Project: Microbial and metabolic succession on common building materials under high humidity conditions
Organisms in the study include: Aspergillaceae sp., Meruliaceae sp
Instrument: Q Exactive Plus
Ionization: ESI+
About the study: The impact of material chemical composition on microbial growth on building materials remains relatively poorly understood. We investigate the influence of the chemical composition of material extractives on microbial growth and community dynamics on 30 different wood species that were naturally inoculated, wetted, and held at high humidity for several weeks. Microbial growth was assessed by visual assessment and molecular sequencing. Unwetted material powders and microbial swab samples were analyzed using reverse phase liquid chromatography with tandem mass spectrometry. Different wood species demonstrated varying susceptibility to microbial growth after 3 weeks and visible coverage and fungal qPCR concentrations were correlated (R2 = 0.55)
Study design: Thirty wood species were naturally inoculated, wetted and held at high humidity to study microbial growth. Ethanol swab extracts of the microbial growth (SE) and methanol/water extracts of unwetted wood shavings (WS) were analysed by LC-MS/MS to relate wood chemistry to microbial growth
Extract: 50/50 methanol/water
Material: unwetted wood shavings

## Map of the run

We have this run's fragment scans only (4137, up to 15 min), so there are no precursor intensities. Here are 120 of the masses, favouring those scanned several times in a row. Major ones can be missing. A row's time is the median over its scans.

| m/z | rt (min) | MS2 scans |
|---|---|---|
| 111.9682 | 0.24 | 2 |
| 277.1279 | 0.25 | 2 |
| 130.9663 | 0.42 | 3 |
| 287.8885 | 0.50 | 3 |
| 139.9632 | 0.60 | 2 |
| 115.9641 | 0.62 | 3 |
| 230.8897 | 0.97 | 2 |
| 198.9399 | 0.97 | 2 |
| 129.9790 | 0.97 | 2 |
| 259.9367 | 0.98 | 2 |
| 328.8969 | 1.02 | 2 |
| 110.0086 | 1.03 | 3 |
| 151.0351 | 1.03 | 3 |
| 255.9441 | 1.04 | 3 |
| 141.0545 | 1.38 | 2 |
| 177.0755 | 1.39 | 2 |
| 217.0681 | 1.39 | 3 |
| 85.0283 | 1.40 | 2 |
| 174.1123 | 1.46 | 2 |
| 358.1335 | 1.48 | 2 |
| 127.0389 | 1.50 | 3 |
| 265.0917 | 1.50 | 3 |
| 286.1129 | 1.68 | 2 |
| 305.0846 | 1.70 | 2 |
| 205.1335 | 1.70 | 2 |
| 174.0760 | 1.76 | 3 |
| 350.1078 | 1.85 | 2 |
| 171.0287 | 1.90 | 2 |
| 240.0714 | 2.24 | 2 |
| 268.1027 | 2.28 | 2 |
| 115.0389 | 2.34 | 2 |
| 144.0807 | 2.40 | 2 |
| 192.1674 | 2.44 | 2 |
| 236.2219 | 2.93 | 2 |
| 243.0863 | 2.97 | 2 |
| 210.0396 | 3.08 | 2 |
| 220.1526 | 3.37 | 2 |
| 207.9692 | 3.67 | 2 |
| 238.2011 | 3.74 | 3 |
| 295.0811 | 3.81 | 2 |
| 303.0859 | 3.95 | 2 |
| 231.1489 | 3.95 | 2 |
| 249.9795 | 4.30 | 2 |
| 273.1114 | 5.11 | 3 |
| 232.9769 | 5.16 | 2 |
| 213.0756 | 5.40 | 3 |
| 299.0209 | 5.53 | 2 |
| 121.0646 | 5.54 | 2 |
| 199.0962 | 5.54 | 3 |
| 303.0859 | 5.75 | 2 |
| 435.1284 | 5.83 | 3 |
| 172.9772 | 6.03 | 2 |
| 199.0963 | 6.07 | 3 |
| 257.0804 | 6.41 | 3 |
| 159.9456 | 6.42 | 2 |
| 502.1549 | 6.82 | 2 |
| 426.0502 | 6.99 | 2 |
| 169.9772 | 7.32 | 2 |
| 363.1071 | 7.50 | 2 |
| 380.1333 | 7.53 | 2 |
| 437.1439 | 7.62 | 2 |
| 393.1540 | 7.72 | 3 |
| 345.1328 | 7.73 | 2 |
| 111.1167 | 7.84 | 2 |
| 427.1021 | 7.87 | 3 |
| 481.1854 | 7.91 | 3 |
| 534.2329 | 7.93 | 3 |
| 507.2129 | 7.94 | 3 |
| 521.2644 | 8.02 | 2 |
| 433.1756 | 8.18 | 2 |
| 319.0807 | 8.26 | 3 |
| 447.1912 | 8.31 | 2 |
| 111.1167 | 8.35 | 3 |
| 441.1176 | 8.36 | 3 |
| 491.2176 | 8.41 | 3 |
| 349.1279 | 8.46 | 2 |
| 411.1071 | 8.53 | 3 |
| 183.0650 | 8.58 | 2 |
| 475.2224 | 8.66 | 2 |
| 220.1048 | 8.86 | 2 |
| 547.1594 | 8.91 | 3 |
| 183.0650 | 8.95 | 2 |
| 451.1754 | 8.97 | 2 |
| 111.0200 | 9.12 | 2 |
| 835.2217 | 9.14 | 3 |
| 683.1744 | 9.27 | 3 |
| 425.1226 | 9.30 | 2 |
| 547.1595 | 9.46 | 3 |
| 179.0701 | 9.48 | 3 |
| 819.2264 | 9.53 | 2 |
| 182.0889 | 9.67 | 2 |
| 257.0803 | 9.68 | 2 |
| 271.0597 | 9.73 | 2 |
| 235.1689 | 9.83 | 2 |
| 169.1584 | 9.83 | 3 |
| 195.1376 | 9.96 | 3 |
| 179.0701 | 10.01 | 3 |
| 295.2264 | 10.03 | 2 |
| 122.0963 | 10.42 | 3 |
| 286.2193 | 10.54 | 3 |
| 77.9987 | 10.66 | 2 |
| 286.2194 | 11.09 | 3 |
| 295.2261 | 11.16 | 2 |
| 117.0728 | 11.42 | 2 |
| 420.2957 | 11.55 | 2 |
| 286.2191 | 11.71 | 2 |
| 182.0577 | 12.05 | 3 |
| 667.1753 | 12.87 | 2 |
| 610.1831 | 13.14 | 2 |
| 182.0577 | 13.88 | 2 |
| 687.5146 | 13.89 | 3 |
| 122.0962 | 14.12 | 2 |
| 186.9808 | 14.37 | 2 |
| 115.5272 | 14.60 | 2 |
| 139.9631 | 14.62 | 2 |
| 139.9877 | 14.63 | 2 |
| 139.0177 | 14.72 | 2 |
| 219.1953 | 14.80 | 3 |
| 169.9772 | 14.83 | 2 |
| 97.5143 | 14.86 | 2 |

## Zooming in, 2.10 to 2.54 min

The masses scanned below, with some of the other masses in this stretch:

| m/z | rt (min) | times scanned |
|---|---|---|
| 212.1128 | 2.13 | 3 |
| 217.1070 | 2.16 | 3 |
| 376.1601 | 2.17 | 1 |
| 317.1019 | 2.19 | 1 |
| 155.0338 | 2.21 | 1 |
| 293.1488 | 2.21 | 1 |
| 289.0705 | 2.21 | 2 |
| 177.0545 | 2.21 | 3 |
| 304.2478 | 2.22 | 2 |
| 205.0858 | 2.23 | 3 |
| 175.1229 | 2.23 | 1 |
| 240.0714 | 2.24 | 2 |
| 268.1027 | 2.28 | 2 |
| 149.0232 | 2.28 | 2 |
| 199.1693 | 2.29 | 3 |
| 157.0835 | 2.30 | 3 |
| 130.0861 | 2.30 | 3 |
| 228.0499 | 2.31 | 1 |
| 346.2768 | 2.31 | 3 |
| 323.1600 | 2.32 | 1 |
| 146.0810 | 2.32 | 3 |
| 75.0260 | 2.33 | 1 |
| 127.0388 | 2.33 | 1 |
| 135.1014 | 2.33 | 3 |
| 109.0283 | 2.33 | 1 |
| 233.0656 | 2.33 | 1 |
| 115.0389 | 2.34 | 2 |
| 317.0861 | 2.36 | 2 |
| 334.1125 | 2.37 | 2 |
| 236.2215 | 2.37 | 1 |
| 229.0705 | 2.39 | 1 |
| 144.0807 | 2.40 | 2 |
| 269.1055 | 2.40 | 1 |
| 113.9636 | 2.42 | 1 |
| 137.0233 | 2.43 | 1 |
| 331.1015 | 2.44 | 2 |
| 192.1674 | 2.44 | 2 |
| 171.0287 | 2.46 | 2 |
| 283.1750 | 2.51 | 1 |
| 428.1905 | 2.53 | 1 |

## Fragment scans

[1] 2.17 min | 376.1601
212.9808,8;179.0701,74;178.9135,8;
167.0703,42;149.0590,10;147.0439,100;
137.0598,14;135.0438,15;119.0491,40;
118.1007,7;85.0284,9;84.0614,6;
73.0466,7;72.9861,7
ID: Ion C16H26NO9+, likely [M+NH4]+ of C16H22O9; structure open. Confidence 0.97.
Possible structures for C16H22O9 [M+NH4]+ (probability): COc1cc(C2OC3OC(CO)C(O)C(O)C3OC2CO)ccc1O, p=0.04; COc1cc(C2OC2CO)ccc1OC1OC(CO)C(O)C(O)C1O (in silico), p=0.04; COc1cc(C2OC3C(OC2CO)OC(CO)C(O)C3O)ccc1O, p=0.03; not listed, p=0.89
Peaks: 179.0701: C10H11O3+; 167.0703: C9H11O3+; 149.0590: C9H9O2+; 147.0439: C9H7O2+; 137.0598: C8H9O2+; 135.0438: C8H7O2+; 119.0491: C8H7O+; 85.0284: C4H5O2+

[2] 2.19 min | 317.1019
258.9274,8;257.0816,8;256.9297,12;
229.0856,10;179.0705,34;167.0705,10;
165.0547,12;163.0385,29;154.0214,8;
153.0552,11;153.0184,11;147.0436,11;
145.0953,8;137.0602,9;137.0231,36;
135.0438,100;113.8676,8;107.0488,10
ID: Ion C17H17O6+, likely [M+H]+ of C17H16O6; structure open. Confidence 0.89.
Possible structures for C17H16O6 [M+H]+ (probability): COc1cc(C2COc3cc(O)ccc3C2=O)cc(OC)c1O, p=0.10; violanone, COc1ccc(C2COc3cc(O)ccc3C2=O)c(OC)c1O, p=0.09; COc1cc(C2COc3cc(O)ccc3C2=O)cc(O)c1OC (in silico), p=0.08; not listed, p=0.73
Peaks: 257.0816: C15H13O4+; 229.0856: C14H13O3+; 179.0705: C10H11O3+; 167.0705: C9H11O3+; 165.0547: C9H9O3+; 163.0385: C9H7O3+; 153.0552: C8H9O3+; 153.0184: C7H5O4+; 147.0436: C9H7O2+; 137.0602: C8H9O2+; 137.0231: C7H5O3+; 135.0438: C8H7O2+; 107.0488: C7H7O+

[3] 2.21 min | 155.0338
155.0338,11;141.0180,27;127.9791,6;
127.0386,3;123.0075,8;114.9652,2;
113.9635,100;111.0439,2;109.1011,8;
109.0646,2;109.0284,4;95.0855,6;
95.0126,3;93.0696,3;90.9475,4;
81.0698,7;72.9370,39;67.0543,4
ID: Composition C7H7O4+; not identified further. Some main peaks are unassigned, so the spectrum may be mixed.

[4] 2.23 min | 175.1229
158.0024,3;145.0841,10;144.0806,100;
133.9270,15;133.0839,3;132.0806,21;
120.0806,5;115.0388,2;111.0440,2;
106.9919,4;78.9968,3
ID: Likely N-Methyltryptamine, CNCCc1c[nH]c2ccccc12 (C11H14N2, [M+H]+). Confidence 0.78. Class: Indoles and derivatives.
Possible structures for C11H14N2 [M+H]+ (probability): N-Methyltryptamine, CNCCc1c[nH]c2ccccc12, p=0.78; not listed, p=0.22
Peaks: 144.0806: C10H10N+; 132.0806: C9H10N+; 120.0806: C8H10N+

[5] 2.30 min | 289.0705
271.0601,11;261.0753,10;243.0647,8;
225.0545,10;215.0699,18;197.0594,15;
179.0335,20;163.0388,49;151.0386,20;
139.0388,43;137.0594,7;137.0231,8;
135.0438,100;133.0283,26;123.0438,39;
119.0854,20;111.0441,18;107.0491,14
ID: Ion C15H13O6+, likely [M+H]+ of C15H12O6; structure open. Confidence 0.98.
Possible structures for C15H12O6 [M+H]+ (probability): O=C1c2cc(O)c(O)cc2OCC1c1ccc(O)c(O)c1 (in silico), p=0.06; O=C1c2ccc(O)cc2OCC1c1cc(O)c(O)c(O)c1, p=0.05; O=C1c2cc(O)cc(O)c2OCC1c1ccc(O)c(O)c1, p=0.03; not listed, p=0.86
Peaks: 271.0601: C15H11O5+; 261.0753: C14H13O5+; 243.0647: C14H11O4+; 225.0545: C14H9O3+; 215.0699: C13H11O3+; 197.0594: C13H9O2+; 179.0335: C9H7O4+; 163.0388: C9H7O3+; 151.0386: C8H7O3+; 139.0388: C7H7O3+; 137.0594: C8H9O2+; 137.0231: C7H5O3+; 135.0438: C8H7O2+; 133.0283: C8H5O2+; 123.0438: C7H7O2+; 111.0441: C6H7O2+; 107.0491: C7H7O+

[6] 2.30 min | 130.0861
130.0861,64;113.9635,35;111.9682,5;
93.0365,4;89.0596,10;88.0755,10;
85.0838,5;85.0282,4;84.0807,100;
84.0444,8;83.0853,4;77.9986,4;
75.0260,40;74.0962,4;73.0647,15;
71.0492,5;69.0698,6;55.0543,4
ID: Ion C6H12NO2+, likely [M+H]+ of C6H11NO2; structure open. Confidence 0.98.
Peaks: 130.0861: C6H12NO2+ (precursor); 89.0596: C4H9O2+; 88.0755: C4H10NO+; 85.0282: C4H5O2+; 84.0807: C5H10N+; 84.0444: C4H6NO+; 73.0647: C4H9O+; 71.0492: C4H7O+; 69.0698: C5H9+; 55.0543: C4H7+

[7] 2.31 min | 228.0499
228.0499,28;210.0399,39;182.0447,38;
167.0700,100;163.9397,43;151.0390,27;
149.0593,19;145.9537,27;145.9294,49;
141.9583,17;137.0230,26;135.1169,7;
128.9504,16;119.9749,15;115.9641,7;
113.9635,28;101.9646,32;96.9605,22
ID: Ion C9H10NO6+, likely [M+H]+ of C9H9NO6; structure open. Some main peaks are unassigned, so the spectrum may be mixed.

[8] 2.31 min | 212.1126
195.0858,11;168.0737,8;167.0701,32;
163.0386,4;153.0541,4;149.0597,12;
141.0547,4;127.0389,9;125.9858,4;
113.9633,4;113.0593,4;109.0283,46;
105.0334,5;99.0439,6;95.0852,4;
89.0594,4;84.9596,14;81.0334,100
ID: Likely Quebrachitol, COC1C(O)C(O)C(O)C(O)C1O or a close isomer (C7H14O6, [M+NH4]+). Confidence 0.73.
Possible structures for C7H14O6 [M+NH4]+ (probability): Quebrachitol, COC1C(O)C(O)C(O)C(O)C1O, p=0.36; 5-(hydroperoxymethyl)cyclohexane-1,2,3,5-tetrol, OOCC1(O)CC(O)C(O)C(O)C1, p=0.06; not listed, p=0.58
Peaks: 195.0858: C7H15O6+; 141.0547: C7H9O3+; 127.0389: C6H7O3+; 109.0283: C6H5O2+; 105.0334: C7H5O+; 99.0439: C5H7O2+; 81.0334: C5H5O+

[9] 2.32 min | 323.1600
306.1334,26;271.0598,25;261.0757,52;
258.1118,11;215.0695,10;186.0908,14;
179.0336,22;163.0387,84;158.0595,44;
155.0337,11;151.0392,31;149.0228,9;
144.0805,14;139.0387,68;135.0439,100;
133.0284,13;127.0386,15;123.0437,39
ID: Ion C16H23N2O5+, likely [M+NH4]+ of C16H19NO5; structure open. Confidence 0.83.
Peaks: 306.1334: C16H20NO5+; 258.1118: C15H16NO3+; 215.0695: C13H11O3+; 186.0908: C12H12NO+; 179.0336: C9H7O4+; 163.0387: C9H7O3+; 158.0595: C10H8NO+; 155.0337: C7H7O4+; 151.0392: C8H7O3+; 149.0228: C8H5O3+; 144.0805: C10H10N+; 139.0387: C7H7O3+; 135.0439: C8H7O2+; 133.0284: C8H5O2+; 127.0386: C6H7O3+; 123.0437: C7H7O2+

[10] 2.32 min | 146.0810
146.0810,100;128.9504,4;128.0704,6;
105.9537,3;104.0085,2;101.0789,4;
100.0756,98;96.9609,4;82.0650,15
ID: Ion C6H12NO3+, likely [M+H]+ of C6H11NO3; structure open. Confidence 0.98. Class: Carboxylic acids and derivatives.
Possible structures for C6H11NO3 [M+H]+ (probability): CN1CC(O)CC1C(=O)O, p=0.07; O=C(O)C1CCC(O)CN1, p=0.06; not listed, p=0.87
Peaks: 146.0810: C6H12NO3+ (precursor); 128.0704: C6H10NO2+; 100.0756: C5H10NO+; 82.0650: C5H8N+

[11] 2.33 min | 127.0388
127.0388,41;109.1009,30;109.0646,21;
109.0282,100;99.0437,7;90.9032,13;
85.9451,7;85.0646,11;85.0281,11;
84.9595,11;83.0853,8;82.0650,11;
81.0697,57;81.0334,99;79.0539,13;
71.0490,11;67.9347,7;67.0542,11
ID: Composition C6H7O3+; not identified further. May be an in-source fragment. Confidence 1.00.
Peaks: 127.0388: C6H7O3+ (precursor); 109.0282: C6H5O2+; 99.0437: C5H7O2+; 85.0281: C4H5O2+; 81.0334: C5H5O+; 71.0490: C4H7O+

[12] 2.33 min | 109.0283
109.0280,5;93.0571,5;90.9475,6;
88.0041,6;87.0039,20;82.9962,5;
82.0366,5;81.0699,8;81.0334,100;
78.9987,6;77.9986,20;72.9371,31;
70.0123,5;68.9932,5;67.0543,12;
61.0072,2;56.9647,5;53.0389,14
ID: Composition C6H5O2+; not identified further. May be an in-source fragment. Confidence 0.98.
Peaks: 109.0280: C6H5O2+ (precursor); 81.0334: C5H5O+; 53.0389: C4H5+

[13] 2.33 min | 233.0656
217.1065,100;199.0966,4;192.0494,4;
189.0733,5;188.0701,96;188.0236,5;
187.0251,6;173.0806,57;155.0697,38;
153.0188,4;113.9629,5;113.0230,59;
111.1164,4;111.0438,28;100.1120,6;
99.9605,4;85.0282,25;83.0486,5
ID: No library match. No formula scored well. Fragments with one fitting formula: 113.0230 C5H5O3+, 111.0438 C6H7O2+, 85.0282 C4H5O2+.

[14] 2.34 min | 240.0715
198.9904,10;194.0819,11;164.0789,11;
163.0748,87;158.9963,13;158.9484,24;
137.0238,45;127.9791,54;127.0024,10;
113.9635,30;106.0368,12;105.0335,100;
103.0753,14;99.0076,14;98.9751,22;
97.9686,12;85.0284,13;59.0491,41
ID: Composition C7H14NO8+; not identified further. A better scan would help confirm this. Some main peaks are unassigned, so the spectrum may be mixed.

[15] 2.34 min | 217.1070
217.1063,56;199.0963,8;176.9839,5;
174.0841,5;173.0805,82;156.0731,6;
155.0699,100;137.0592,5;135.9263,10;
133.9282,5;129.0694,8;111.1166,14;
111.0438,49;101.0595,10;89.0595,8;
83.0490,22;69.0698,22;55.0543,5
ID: Composition C10H17O5+; not identified further. Confidence 0.99.
Peaks: 217.1063: C10H17O5+ (precursor); 199.0963: C10H15O4+; 173.0805: C8H13O4+; 155.0699: C8H11O3+; 137.0592: C8H9O2+; 111.1166: C8H15+; 111.0438: C6H7O2+; 101.0595: C5H9O2+; 89.0595: C4H9O2+; 83.0490: C5H7O+; 69.0698: C5H9+; 55.0543: C4H7+

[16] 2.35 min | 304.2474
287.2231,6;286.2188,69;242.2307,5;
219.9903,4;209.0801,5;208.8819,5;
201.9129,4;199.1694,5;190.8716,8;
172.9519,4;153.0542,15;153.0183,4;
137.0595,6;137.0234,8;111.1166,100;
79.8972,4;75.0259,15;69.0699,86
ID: Tentatively 2,2,4-Trimethyl-1,3-pentadienol diisobutyrate, CC(C)C(=O)OCC(C)(C)C(OC(=O)C(C)C)C(C)C (C16H30O4, [M+NH4]+). Confidence 0.65. Class: Carboxylic acids and derivatives.
Possible structures for C16H30O4 [M+NH4]+ (probability): 2,2,4-Trimethyl-1,3-pentadienol diisobutyrate, CC(C)C(=O)OCC(C)(C)C(OC(=O)C(C)C)C(C)C, p=0.65; not listed, p=0.35
Peaks: 199.1694: C12H23O2+; 137.0595: C8H9O2+; 111.1166: C8H15+; 69.0699: C5H9+

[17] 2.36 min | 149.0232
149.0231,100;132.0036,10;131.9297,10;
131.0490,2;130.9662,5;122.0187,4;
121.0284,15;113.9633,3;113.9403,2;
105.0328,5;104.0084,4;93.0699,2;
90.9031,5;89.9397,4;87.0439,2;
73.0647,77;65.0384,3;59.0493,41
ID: Ion formula probably C8H5O3+. May be an in-source fragment.

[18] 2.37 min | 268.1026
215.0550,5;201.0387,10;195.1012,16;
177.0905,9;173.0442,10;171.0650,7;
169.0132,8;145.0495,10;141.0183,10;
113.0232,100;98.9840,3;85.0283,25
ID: Ion C9H18NO8+, likely [M+NH4]+ of C9H14O8; structure open. Confidence 0.95.
Peaks: 215.0550: C9H11O6+; 201.0387: C8H9O6+; 173.0442: C7H9O5+; 171.0650: C8H11O4+; 169.0132: C7H5O5+; 145.0495: C6H9O4+; 141.0183: C6H5O4+; 113.0232: C5H5O3+; 85.0283: C4H5O2+

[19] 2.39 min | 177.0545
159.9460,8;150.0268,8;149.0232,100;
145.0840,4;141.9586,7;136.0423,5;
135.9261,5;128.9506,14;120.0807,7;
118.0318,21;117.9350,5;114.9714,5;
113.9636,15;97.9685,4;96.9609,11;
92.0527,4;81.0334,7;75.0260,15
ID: Likely Monoethyl phthalate, CCOC(=O)c1ccccc1C(=O)O or a close isomer (C10H10O4, [M+H-H2O]+). Confidence 0.75.
Possible structures for C10H10O4 [M+H-H2O]+ (probability): Monoethyl phthalate, CCOC(=O)c1ccccc1C(=O)O, p=0.25; not listed, p=0.75
Peaks: 149.0232: C8H5O3+; 81.0334: C5H5O+

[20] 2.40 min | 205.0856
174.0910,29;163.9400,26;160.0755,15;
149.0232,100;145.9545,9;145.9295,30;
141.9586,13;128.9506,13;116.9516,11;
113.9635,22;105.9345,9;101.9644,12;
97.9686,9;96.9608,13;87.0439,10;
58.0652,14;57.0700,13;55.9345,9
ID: Ion formula probably C12H13O3+. Some main peaks are unassigned, so the spectrum may be mixed.

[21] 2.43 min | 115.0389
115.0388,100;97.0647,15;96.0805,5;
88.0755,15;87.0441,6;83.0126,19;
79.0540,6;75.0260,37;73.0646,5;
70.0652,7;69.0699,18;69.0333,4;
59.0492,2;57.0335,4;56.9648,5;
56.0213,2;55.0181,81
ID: Ion formula probably C5H7O3+. Confidence 0.61.
Peaks: 115.0388: C5H7O3+ (precursor); 87.0441: C4H7O2+; 83.0126: C4H3O2+; 69.0333: C4H5O+; 57.0335: C3H5O+; 55.0181: C3H3O+

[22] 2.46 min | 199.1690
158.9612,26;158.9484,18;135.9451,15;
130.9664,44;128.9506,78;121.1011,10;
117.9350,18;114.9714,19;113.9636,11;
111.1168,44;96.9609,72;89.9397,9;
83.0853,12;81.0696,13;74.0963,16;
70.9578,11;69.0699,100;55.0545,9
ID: Ion C12H23O2+, likely [M+H]+ of C12H22O2; structure open. Some main peaks are unassigned, so the spectrum may be mixed.

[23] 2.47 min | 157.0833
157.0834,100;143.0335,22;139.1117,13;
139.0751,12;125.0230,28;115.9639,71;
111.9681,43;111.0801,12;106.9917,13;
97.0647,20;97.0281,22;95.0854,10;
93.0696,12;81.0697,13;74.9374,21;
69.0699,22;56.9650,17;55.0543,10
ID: Ion formula probably C6H14NaO3+. A better scan would help confirm this. Some main peaks are unassigned, so the spectrum may be mixed.

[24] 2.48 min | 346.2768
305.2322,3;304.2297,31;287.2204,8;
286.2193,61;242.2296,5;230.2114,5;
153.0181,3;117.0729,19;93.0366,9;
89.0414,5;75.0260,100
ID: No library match. Formula candidates: C19H40NO2S+ 0.35. Losses from the precursor: C3H6 to 304.2297.

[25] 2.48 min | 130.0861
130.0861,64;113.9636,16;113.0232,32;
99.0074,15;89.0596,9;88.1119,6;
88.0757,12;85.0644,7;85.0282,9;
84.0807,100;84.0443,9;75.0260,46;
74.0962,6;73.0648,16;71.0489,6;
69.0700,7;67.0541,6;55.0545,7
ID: Ion C6H12NO2+, likely [M+H]+ of C6H11NO2; structure open. Confidence 0.96.
Peaks: 130.0861: C6H12NO2+ (precursor); 89.0596: C4H9O2+; 88.0757: C4H10NO+; 85.0644: C5H9O+; 85.0282: C4H5O2+; 84.0807: C5H10N+; 84.0443: C4H6NO+; 74.0962: C4H12N+; 73.0648: C4H9O+; 71.0489: C4H7O+; 69.0700: C5H9+; 67.0541: C5H7+; 55.0545: C4H7+

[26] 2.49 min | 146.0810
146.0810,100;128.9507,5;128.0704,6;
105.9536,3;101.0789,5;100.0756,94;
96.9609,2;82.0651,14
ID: Ion C6H12NO3+, likely [M+H]+ of C6H11NO3; structure open. Confidence 0.98. Class: Carboxylic acids and derivatives.
Possible structures for C6H11NO3 [M+H]+ (probability): CN1CC(O)CC1C(=O)O, p=0.07; O=C(O)C1CCC(O)CN1, p=0.06; not listed, p=0.87
Peaks: 146.0810: C6H12NO3+ (precursor); 128.0704: C6H10NO2+; 100.0756: C5H10NO+; 82.0651: C5H8N+

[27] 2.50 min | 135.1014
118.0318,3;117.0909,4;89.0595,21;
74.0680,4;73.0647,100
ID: Likely 2-(2-Ethoxyethoxy)ethanol, CCOCCOCCO (C6H14O3, [M+H]+). Confidence 0.80. Class: Organooxygen compounds.
Possible structures for C6H14O3 [M+H]+ (probability): 2-(2-Ethoxyethoxy)ethanol, CCOCCOCCO, p=0.80; not listed, p=0.20
Peaks: 117.0909: C6H13O2+; 89.0595: C4H9O2+; 73.0647: C4H9O+

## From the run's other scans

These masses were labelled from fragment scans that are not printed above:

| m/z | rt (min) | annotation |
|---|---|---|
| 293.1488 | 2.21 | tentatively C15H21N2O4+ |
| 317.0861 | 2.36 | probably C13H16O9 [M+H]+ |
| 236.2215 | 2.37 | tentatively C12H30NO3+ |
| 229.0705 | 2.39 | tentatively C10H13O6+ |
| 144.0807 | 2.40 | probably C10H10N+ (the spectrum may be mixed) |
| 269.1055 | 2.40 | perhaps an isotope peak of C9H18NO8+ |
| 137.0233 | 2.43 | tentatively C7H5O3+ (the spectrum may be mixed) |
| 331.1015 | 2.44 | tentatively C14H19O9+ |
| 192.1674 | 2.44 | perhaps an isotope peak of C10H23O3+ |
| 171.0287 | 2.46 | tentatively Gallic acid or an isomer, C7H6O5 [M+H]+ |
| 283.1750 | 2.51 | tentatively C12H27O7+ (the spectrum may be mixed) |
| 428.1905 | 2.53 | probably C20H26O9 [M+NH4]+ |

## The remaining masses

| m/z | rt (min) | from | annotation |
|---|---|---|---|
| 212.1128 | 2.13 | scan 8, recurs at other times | likely Quebrachitol or an isomer, C7H14O6 [M+NH4]+ (perhaps background, or a peak's tail) |
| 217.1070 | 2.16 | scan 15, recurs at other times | C10H17O5+ (perhaps background, or a peak's tail) |
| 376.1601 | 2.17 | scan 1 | probably C16H22O9 [M+NH4]+ |
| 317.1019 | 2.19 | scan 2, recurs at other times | probably C17H16O6 [M+H]+ (perhaps background, or a peak's tail) |
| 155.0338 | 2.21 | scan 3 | probably C7H7O4+ (the spectrum may be mixed) |
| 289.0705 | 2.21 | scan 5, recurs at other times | probably C15H12O6 [M+H]+ (perhaps background, or a peak's tail) |
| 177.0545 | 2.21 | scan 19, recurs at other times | likely Monoethyl phthalate or an isomer, C10H10O4 [M+H-H2O]+, usually a lab contaminant (perhaps background, or a peak's tail) |
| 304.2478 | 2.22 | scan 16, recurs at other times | tentatively 2,2,4-Trimethyl-1,3-pentadienol diisobutyrate, C16H30O4 [M+NH4]+, usually a lab contaminant (perhaps background, or a peak's tail) |
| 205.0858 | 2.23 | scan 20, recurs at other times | tentatively C12H13O3+ (the spectrum may be mixed) (perhaps background, or a peak's tail) |
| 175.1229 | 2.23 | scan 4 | likely N-Methyltryptamine, C11H14N2 [M+H]+ |
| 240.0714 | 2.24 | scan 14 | probably C7H14NO8+ (the spectrum may be mixed) |
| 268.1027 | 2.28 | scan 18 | probably C9H14O8 [M+NH4]+ |
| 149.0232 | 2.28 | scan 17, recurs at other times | tentatively C8H5O3+ (perhaps background, or a peak's tail) |
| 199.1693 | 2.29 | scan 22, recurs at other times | probably C12H22O2 [M+H]+ (the spectrum may be mixed) (perhaps background, or a peak's tail) |
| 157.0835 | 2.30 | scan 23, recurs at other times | tentatively C6H14NaO3+ (the spectrum may be mixed) (perhaps background, or a peak's tail) |
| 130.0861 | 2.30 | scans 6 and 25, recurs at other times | probably C6H11NO2 [M+H]+ (perhaps background, or a peak's tail) |
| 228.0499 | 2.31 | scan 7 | probably C9H9NO6 [M+H]+ (the spectrum may be mixed) |
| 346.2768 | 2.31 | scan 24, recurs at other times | unknown (perhaps background, or a peak's tail) |
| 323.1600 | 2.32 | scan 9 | probably C16H19NO5 [M+NH4]+ |
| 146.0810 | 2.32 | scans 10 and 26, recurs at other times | probably C6H11NO3 [M+H]+ (perhaps background, or a peak's tail) |
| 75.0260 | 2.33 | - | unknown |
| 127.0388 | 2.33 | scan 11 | C6H7O3+ |
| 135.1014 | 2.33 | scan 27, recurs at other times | likely 2-(2-Ethoxyethoxy)ethanol, C6H14O3 [M+H]+, usually a lab contaminant (perhaps background, or a peak's tail) |
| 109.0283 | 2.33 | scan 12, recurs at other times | C6H5O2+ (perhaps background, or a peak's tail) |
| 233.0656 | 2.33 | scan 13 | unknown |
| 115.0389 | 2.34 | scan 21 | tentatively C5H7O3+ |
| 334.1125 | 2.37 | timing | probably [M+NH4]+ of the molecule that gives 317.0861 (C13H16O9) |
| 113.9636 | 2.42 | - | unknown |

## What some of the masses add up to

- At 2.36 min, 2 masses probably come from one molecule, C13H16O9: 317.0861 [M+H]+ and 334.1125 [M+NH4]+.